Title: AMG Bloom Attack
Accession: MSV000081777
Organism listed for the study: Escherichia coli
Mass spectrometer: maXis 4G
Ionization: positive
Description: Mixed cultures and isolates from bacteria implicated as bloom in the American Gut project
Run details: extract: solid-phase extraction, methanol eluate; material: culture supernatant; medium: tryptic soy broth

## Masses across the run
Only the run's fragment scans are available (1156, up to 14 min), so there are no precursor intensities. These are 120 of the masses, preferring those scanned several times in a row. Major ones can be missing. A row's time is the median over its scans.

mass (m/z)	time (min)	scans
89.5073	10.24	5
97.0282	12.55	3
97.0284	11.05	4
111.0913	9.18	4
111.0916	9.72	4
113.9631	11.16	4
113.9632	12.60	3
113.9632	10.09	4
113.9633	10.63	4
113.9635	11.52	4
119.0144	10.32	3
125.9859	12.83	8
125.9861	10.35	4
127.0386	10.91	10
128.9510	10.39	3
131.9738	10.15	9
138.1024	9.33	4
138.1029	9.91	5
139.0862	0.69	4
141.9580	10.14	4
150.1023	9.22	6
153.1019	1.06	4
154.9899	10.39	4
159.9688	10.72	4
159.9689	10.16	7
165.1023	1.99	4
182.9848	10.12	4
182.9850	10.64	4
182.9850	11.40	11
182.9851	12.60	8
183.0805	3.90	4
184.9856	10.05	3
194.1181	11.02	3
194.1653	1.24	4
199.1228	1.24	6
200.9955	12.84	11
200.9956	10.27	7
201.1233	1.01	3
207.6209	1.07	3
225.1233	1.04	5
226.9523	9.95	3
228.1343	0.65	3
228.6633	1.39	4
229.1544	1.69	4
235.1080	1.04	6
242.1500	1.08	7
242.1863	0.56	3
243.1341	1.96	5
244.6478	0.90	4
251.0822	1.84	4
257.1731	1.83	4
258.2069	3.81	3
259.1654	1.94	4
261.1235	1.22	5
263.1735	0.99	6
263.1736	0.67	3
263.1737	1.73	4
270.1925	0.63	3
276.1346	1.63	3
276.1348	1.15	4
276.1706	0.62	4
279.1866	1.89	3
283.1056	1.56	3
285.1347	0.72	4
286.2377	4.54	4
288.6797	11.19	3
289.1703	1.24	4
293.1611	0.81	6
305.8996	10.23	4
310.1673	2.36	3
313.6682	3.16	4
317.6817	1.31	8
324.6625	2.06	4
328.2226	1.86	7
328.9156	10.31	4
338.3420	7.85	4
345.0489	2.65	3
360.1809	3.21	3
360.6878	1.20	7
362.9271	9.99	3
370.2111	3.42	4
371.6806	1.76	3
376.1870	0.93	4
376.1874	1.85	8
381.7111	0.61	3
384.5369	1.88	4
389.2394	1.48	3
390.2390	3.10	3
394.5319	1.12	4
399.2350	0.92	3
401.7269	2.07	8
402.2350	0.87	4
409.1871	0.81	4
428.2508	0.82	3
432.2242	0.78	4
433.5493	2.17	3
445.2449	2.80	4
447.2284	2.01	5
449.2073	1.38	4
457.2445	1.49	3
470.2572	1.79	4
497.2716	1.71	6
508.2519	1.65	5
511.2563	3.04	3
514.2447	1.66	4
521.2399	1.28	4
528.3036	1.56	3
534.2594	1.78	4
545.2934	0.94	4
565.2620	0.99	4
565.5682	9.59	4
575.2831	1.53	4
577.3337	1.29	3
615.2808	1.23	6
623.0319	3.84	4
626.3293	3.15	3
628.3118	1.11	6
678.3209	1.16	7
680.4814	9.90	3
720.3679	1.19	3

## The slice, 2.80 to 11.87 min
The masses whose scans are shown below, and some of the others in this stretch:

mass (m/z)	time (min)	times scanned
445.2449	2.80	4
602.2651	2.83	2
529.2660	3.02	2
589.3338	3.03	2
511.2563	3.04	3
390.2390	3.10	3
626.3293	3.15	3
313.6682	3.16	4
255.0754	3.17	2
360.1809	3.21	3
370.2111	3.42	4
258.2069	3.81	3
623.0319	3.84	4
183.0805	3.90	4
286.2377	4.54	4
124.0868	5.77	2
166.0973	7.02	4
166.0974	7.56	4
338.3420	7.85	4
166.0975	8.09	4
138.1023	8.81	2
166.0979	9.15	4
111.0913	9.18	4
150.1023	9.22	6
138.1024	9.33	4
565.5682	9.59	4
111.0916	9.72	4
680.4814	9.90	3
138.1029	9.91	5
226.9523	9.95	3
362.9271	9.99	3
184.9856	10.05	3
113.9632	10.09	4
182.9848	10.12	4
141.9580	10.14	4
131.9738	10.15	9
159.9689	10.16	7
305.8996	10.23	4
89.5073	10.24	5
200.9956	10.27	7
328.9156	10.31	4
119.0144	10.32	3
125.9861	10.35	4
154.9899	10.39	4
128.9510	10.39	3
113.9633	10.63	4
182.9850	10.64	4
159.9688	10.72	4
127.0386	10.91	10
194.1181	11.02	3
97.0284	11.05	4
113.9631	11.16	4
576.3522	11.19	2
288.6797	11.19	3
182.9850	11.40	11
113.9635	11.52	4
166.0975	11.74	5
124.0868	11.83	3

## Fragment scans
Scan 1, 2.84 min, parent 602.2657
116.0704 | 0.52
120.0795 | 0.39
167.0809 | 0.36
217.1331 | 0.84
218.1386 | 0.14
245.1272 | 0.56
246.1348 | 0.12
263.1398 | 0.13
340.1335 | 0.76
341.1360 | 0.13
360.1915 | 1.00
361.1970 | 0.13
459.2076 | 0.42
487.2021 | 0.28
C29H40N5O7S+; most likely C29H39N5O7S as [M+H]+. No structure assigned.
Ranked candidates for C29H39N5O7S [M+H]+: CSCCC(NC(=O)C1CCC(=O)N1)C(=O)N1CCCC1C(=O)NC(Cc1ccccc1)C(=O)N1CCCC1C(=O)O (in silico), p=0.22; other, p=0.78
Peak assignments: 116.0704: C5H10NO2+; 120.0795: C8H10N+; 167.0809: C8H11N2O2+; 217.1331: C13H17N2O+; 245.1272: C14H17N2O2+; 487.2021: C24H31N4O5S+

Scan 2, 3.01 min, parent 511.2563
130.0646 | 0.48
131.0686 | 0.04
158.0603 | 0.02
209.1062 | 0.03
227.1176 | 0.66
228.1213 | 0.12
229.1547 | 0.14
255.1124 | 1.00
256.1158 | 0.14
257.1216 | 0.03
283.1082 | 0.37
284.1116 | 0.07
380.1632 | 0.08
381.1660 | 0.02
C27H35N4O6+; most likely C27H34N4O6 as [M+H]+. No structure assigned.
Peak assignments: 130.0646: C9H8N+; 227.1176: C14H15N2O+; 229.1547: C11H21N2O3+; 255.1124: C15H15N2O2+; 283.1082: C16H15N2O3+

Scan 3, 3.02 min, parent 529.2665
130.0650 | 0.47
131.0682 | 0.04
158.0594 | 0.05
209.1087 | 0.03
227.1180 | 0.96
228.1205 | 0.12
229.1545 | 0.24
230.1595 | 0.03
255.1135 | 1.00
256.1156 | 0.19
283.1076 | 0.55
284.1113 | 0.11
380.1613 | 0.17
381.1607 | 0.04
Composition C27H37N4O7+; not identified further. Another ion of the same compound would help confirm this.
Peak assignments: 130.0650: C9H8N+; 158.0594: C10H8NO+; 227.1180: C14H15N2O+; 229.1545: C11H21N2O3+; 255.1135: C15H15N2O2+; 283.1076: C16H15N2O3+

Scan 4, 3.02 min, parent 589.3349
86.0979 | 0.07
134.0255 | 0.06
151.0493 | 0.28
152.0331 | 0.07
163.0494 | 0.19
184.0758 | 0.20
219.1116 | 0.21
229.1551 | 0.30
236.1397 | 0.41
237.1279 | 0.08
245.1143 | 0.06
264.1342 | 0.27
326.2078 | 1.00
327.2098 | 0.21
C29H45N6O7+; most likely C29H44N6O7 as [M+H]+. No structure assigned.
Peak assignments: 151.0493: C7H7N2O2+; 152.0331: C7H6NO3+; 163.0494: C8H7N2O2+; 184.0758: C12H10NO+; 219.1116: C12H15N2O2+; 229.1551: C11H21N2O3+; 236.1397: C12H18N3O2+; 264.1342: C13H18N3O3+

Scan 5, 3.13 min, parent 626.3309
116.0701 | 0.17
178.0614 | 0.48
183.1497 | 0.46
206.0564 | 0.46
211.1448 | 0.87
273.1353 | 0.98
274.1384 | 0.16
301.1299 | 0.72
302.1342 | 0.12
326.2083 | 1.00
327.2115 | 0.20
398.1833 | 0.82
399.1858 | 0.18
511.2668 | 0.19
C31H44N7O7+; most likely C31H43N7O7 as [M+H]+. No structure assigned. Class: Carboxylic acids and derivatives.
Peak assignments: 116.0701: C5H10NO2+; 178.0614: C8H8N3O2+; 183.1497: C10H19N2O+; 206.0564: C9H8N3O3+; 211.1448: C11H19N2O2+; 398.1833: C20H24N5O4+

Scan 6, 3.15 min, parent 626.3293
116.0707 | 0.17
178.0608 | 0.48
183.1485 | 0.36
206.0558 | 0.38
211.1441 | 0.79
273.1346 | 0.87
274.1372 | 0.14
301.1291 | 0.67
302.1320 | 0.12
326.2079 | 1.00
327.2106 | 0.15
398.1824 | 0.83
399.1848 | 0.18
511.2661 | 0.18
C31H44N7O7+; most likely C31H43N7O7 as [M+H]+. No structure assigned.
Peak assignments: 116.0707: C5H10NO2+; 178.0608: C8H8N3O2+; 183.1485: C10H19N2O+; 206.0558: C9H8N3O3+; 211.1441: C11H19N2O2+; 398.1824: C20H24N5O4+

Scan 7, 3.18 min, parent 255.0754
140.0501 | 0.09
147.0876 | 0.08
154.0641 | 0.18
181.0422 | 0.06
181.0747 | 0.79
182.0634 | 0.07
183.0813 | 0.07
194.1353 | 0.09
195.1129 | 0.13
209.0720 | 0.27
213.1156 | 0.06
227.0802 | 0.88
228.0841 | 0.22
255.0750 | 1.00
C14H11N2O3+; most likely C14H10N2O3 as [M+H]+. No structure assigned.
Ranked candidates for C14H10N2O3 [M+H]+: 9H-Pyrido(3,4-b)indole-3-carboxylic acid, 1-acetyl-, CC(=O)c1nc(C(=O)O)cc2c1[nH]c1ccccc12, p=0.15; O=C(O)c1cc2c([nH]c3ccccc32)c(C=CO)n1 (in silico), p=0.10; other, p=0.75
Peak assignments: 140.0501: C10H6N+; 154.0641: C11H8N+; 181.0747: C12H9N2+ (C2H2O3 lost); 183.0813: C13H11O+ (CN2O2 lost); 209.0720: C13H9N2O+ (CH2O2 lost); 227.0802: C13H11N2O2+ (CO lost); 255.0750: C14H11N2O3+ precursor

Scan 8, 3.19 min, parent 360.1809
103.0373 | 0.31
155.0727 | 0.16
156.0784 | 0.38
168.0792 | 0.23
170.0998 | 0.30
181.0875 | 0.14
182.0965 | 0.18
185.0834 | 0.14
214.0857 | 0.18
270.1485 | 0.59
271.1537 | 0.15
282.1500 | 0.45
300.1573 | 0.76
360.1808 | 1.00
C20H26NO5+; most likely C20H25NO5 as [M+H]+. No structure assigned.
Peak assignments: 103.0373: C4H7O3+; 168.0792: C12H10N+; 182.0965: C13H12N+; 214.0857: C13H12NO2+; 270.1485: C17H20NO2+ (C3H6O3 lost); 282.1500: C18H20NO2+ (C2H6O3 lost); 300.1573: C18H22NO3+ (C2H4O2 lost); 360.1808: C20H26NO5+ precursor

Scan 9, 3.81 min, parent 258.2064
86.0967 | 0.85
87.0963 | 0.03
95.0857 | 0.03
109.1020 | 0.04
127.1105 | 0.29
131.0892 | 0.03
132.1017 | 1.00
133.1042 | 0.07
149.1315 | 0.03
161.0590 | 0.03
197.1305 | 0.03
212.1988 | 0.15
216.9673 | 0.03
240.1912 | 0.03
C14H28NO3+; most likely C14H27NO3 as [M+H]+. No structure assigned. Class: Carboxylic acids and derivatives.
Ranked candidates for C14H27NO3 [M+H]+: Leu-C8:0, CCCCCCCC(=O)NC(CC(C)C)C(=O)O, p=0.14; 3-methyl-2-(octanoylamino)pentanoic acid, CCCCCCCC(=O)NC(C(=O)O)C(C)CC (in silico), p=0.06; other, p=0.80
Peak assignments: 86.0967: C5H12N+; 109.1020: C8H13+; 127.1105: C8H15O+; 132.1017: C6H14NO2+; 212.1988: C13H26NO+ (CH2O2 lost)

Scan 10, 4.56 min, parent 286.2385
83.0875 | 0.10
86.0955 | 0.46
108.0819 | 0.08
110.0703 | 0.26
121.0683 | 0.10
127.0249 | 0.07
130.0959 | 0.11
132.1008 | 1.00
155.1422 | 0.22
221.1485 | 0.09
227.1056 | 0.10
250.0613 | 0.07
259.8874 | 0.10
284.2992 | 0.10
C16H32NO3+; most likely C16H31NO3 as [M+H]+. No structure assigned. Class: Carboxylic acids and derivatives.
Ranked candidates for C16H31NO3 [M+H]+: Leu-C10:0, CCCCCCCCCC(=O)NC(CC(C)C)C(=O)O, p=0.09; 2-(decanoylamino)-3-methylpentanoic acid, CCCCCCCCCC(=O)NC(C(=O)O)C(C)CC (in silico), p=0.08; other, p=0.83
Peak assignments: 86.0955: C5H12N+; 108.0819: C7H10N+; 132.1008: C6H14NO2+; 155.1422: C10H19O+

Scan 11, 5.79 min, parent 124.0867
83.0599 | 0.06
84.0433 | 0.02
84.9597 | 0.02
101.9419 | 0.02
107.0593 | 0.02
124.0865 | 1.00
Composition C6H10N3+; not identified further.
Peak assignments: 83.0599: C4H7N2+ (C2H3N lost); 107.0593: C6H7N2+ (NH3 lost); 124.0865: C6H10N3+ precursor

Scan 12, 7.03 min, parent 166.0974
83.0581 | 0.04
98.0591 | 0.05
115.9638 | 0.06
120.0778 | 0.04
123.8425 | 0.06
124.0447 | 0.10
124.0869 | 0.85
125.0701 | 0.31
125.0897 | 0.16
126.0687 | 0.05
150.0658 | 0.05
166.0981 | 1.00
Composition C8H12N3O+; not identified further. Class: Organonitrogen compounds.
Peak assignments: 98.0591: C5H8NO+ (C3H4N2 lost); 124.0869: C6H10N3+ (C2H2O lost); 125.0701: C6H9N2O+ (C2H3N lost); 150.0658: C7H8N3O+ (CH4 lost); 166.0981: C8H12N3O+ precursor

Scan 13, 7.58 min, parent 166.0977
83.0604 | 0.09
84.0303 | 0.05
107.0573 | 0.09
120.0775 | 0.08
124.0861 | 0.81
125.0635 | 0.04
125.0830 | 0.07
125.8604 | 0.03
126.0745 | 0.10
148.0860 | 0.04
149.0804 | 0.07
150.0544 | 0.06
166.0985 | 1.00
C8H12N3O+; most likely C8H11N3O as [M+H]+. No structure assigned.
Peak assignments: 83.0604: C4H7N2+ (C4H5NO lost); 124.0861: C6H10N3+ (C2H2O lost); 148.0860: C8H10N3+ (H2O lost); 166.0985: C8H12N3O+ precursor

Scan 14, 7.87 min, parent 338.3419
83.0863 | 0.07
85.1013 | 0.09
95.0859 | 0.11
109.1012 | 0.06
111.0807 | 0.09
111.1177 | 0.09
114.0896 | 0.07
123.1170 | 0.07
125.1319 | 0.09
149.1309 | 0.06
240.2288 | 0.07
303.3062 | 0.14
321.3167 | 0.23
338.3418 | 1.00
Tentative: FA 22:1 amide (C22H43NO, [M+H]+).
Peak assignments: 83.0863: C6H11+; 85.1013: C6H13+; 95.0859: C7H11+; 109.1012: C8H13+; 111.0807: C7H11O+; 111.1177: C8H15+; 114.0896: C6H12NO+; 123.1170: C9H15+; 125.1319: C9H17+; 149.1309: C11H17+; 303.3062: C22H39+ (H2O + NH3 lost); 321.3167: C22H41O+ (NH3 lost); 338.3418: C22H44NO+ precursor

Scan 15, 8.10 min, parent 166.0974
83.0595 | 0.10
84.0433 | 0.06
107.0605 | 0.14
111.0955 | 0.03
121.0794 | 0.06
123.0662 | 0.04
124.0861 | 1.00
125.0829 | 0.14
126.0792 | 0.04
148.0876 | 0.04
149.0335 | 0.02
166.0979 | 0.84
C8H12N3O+; most likely C8H11N3O as [M+H]+. No structure assigned.
Peak assignments: 83.0595: C4H7N2+ (C4H5NO lost); 84.0433: C4H6NO+ (C4H6N2 lost); 107.0605: C6H7N2+ (C2H5NO lost); 124.0861: C6H10N3+ (C2H2O lost); 166.0979: C8H12N3O+ precursor

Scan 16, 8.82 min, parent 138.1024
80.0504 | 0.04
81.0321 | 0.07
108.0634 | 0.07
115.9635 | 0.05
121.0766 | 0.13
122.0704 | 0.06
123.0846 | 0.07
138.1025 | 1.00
C7H12N3+; most likely C7H11N3 as [M+H]+. No structure assigned.
Ranked candidates for C7H11N3 [M+H]+: 3-ethanimidoyl-N-methyl-1H-pyrrol-2-amine, CNc1[nH]ccc1C(C)=N, p=0.11; 2-(methylaminomethyl)pyridin-4-amine, CNCc1cc(N)ccn1, p=0.04; other, p=0.85
Peak assignments: 80.0504: C5H6N+ (C2H6N2 lost); 121.0766: C7H9N2+ (NH3 lost); 122.0704: C6H8N3+ (CH4 lost); 138.1025: C7H12N3+ precursor

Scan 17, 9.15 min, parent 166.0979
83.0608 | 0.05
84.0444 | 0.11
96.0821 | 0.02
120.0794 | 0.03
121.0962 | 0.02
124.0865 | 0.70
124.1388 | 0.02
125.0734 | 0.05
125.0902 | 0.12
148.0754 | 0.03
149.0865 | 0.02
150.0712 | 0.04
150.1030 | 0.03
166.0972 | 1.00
C8H12N3O+; most likely C8H11N3O as [M+H]+. No structure assigned. Class: Organonitrogen compounds.
Ranked candidates for C8H11N3O [M+H]+: N-(4,6-dimethylpyrimidin-2-yl)acetamide, CC(=O)Nc1nc(C)cc(C)n1, p=0.05; N-(2,5-dimethylpyrimidin-4-yl)acetamide, CC(=O)Nc1nc(C)ncc1C (in silico), p=0.05; other, p=0.90
Peak assignments: 83.0608: C4H7N2+ (C4H5NO lost); 84.0444: C4H6NO+ (C4H6N2 lost); 124.0865: C6H10N3+ (C2H2O lost); 166.0972: C8H12N3O+ precursor

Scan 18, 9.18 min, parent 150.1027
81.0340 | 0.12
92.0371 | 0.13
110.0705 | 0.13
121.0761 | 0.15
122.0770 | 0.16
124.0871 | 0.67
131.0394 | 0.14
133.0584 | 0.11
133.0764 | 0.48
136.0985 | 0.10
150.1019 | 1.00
C8H12N3+; most likely C8H11N3 as [M+H]+. No structure assigned.
Ranked candidates for C8H11N3 [M+H]+: 3,5,8-triazatricyclo[5.2.2.02,6]undeca-2(6),3-diene, c1nc2c([nH]1)C1CCC2CN1, p=0.13; 5,6-dihydro-1H-pyrrolo[3,2-c]pyridin-2-ylmethanamine, NCc1cc2c([nH]1)=CCNC=2, p=0.06; 1,2,3,4-tetrahydro-2,7-naphthyridin-1-amine, NC1NCCc2ccncc21, p=0.05; other, p=0.76
Peak assignments: 110.0705: C5H8N3+ (C3H4 lost); 121.0761: C7H9N2+ (CH3N lost); 124.0871: C6H10N3+ (C2H2 lost); 133.0764: C8H9N2+ (NH3 lost); 150.1019: C8H12N3+ precursor

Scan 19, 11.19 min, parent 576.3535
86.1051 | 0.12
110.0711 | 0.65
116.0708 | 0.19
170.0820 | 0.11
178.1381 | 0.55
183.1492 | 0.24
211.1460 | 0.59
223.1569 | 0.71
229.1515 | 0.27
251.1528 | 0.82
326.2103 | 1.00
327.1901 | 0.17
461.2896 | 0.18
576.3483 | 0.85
C28H46N7O6+; most likely C28H45N7O6 as [M+H]+. No structure assigned. Class: Polypeptides.
Ranked candidates for C28H45N7O6 [M+H]+: CC(C)CC(NC(=O)C1CCCN1C(=O)C(CC(C)C)NC(=O)C(N)Cc1cnc[nH]1)C(=O)N1CCCC1C(=O)O, p=0.13; CCC(C)C(NC(=O)C1CCCN1C(=O)C(NC(=O)C(N)Cc1cnc[nH]1)C(C)CC)C(=O)N1CCCC1C(=O)O (in silico), p=0.04; CCC(C)C(NC(=O)C(N)Cc1cnc[nH]1)C(=O)N1CCCC1C(=O)NC(CC(C)C)C(=O)N1CCCC1C(=O)O (in silico), p=0.03; other, p=0.80
Peak assignments: 110.0711: C5H8N3+; 116.0708: C5H10NO2+; 170.0820: C8H12NO3+; 183.1492: C10H19N2O+; 211.1460: C16H19+; 251.1528: C17H19N2+; 576.3483: C28H46N7O6+ precursor

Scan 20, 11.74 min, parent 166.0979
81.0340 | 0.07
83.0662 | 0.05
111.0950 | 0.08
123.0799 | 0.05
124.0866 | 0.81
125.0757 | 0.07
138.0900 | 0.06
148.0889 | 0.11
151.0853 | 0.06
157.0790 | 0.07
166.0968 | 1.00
C8H12N3O+; most likely C8H11N3O as [M+H]+. No structure assigned. Class: Organonitrogen compounds.
Ranked candidates for C8H11N3O [M+H]+: N-(4,6-dimethylpyrimidin-2-yl)acetamide, CC(=O)Nc1nc(C)cc(C)n1, p=0.05; N-(2,5-dimethylpyrimidin-4-yl)acetamide, CC(=O)Nc1nc(C)ncc1C (in silico), p=0.05; other, p=0.90
Peak assignments: 81.0340: C5H5O+ (C3H7N3 lost); 124.0866: C6H10N3+ (C2H2O lost); 166.0968: C8H12N3O+ precursor

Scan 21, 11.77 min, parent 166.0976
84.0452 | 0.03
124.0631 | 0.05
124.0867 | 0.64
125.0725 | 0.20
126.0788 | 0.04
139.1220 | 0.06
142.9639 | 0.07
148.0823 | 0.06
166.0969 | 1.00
Composition C8H12N3O+; not identified further. Class: Organonitrogen compounds.
Peak assignments: 84.0452: C4H6NO+ (C4H6N2 lost); 124.0867: C6H10N3+ (C2H2O lost); 166.0969: C8H12N3O+ precursor

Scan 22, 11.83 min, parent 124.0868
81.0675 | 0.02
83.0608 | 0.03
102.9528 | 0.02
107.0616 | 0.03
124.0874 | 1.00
Composition C6H10N3+; not identified further.
Peak assignments: 83.0608: C4H7N2+ (C2H3N lost); 107.0616: C6H7N2+ (NH3 lost); 124.0874: C6H10N3+ precursor

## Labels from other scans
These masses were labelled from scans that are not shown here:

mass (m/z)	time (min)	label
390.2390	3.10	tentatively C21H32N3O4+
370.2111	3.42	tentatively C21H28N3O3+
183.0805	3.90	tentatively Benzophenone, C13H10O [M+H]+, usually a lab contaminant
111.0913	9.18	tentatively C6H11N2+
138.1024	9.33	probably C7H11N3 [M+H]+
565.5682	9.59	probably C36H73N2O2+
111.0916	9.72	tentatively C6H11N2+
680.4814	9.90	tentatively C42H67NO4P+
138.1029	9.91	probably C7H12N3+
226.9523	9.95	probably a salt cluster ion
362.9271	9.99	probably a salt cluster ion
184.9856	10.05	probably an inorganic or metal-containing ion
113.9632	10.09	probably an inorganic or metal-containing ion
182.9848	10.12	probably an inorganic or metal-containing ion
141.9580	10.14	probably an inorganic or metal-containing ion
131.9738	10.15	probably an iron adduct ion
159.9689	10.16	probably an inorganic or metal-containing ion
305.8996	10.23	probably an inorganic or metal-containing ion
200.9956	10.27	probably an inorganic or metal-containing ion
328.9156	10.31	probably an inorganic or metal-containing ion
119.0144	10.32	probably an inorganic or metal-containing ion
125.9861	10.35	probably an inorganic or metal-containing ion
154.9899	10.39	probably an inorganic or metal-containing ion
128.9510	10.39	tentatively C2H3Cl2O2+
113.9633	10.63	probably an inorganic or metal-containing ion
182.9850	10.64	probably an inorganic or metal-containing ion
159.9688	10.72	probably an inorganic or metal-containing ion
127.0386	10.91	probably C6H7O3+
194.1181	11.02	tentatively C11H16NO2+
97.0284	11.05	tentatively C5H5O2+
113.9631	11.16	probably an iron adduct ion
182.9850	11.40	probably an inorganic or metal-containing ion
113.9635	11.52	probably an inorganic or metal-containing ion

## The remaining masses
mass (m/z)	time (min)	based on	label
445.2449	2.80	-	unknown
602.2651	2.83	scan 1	probably C29H39N5O7S [M+H]+
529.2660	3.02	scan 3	probably C27H37N4O7+
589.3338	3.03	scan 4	probably C29H44N6O7 [M+H]+
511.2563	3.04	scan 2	probably C27H34N4O6 [M+H]+
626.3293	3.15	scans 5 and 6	probably C31H43N7O7 [M+H]+
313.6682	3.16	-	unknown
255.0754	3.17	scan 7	probably C14H10N2O3 [M+H]+
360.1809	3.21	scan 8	probably C20H25NO5 [M+H]+
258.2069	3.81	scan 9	probably C14H27NO3 [M+H]+
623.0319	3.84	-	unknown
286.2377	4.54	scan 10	probably C16H31NO3 [M+H]+
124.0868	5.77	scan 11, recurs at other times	C6H10N3+ (perhaps background, or a peak's tail)
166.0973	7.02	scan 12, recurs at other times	C8H12N3O+ (perhaps background, or a peak's tail)
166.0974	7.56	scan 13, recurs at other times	probably C8H11N3O [M+H]+ (perhaps background, or a peak's tail)
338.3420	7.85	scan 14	tentatively FA 22:1 amide or an isomer, C22H43NO [M+H]+, usually a lab contaminant
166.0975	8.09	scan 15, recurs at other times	probably C8H11N3O [M+H]+ (perhaps background, or a peak's tail)
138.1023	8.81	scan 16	probably C7H11N3 [M+H]+
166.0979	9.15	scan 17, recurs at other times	probably C8H11N3O [M+H]+ (perhaps background, or a peak's tail)
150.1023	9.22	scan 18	probably C8H11N3 [M+H]+
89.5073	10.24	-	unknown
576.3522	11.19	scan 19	probably C28H45N7O6 [M+H]+
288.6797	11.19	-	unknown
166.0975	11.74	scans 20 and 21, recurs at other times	probably C8H11N3O [M+H]+ (perhaps background, or a peak's tail)
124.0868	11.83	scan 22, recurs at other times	C6H10N3+ (perhaps background, or a peak's tail)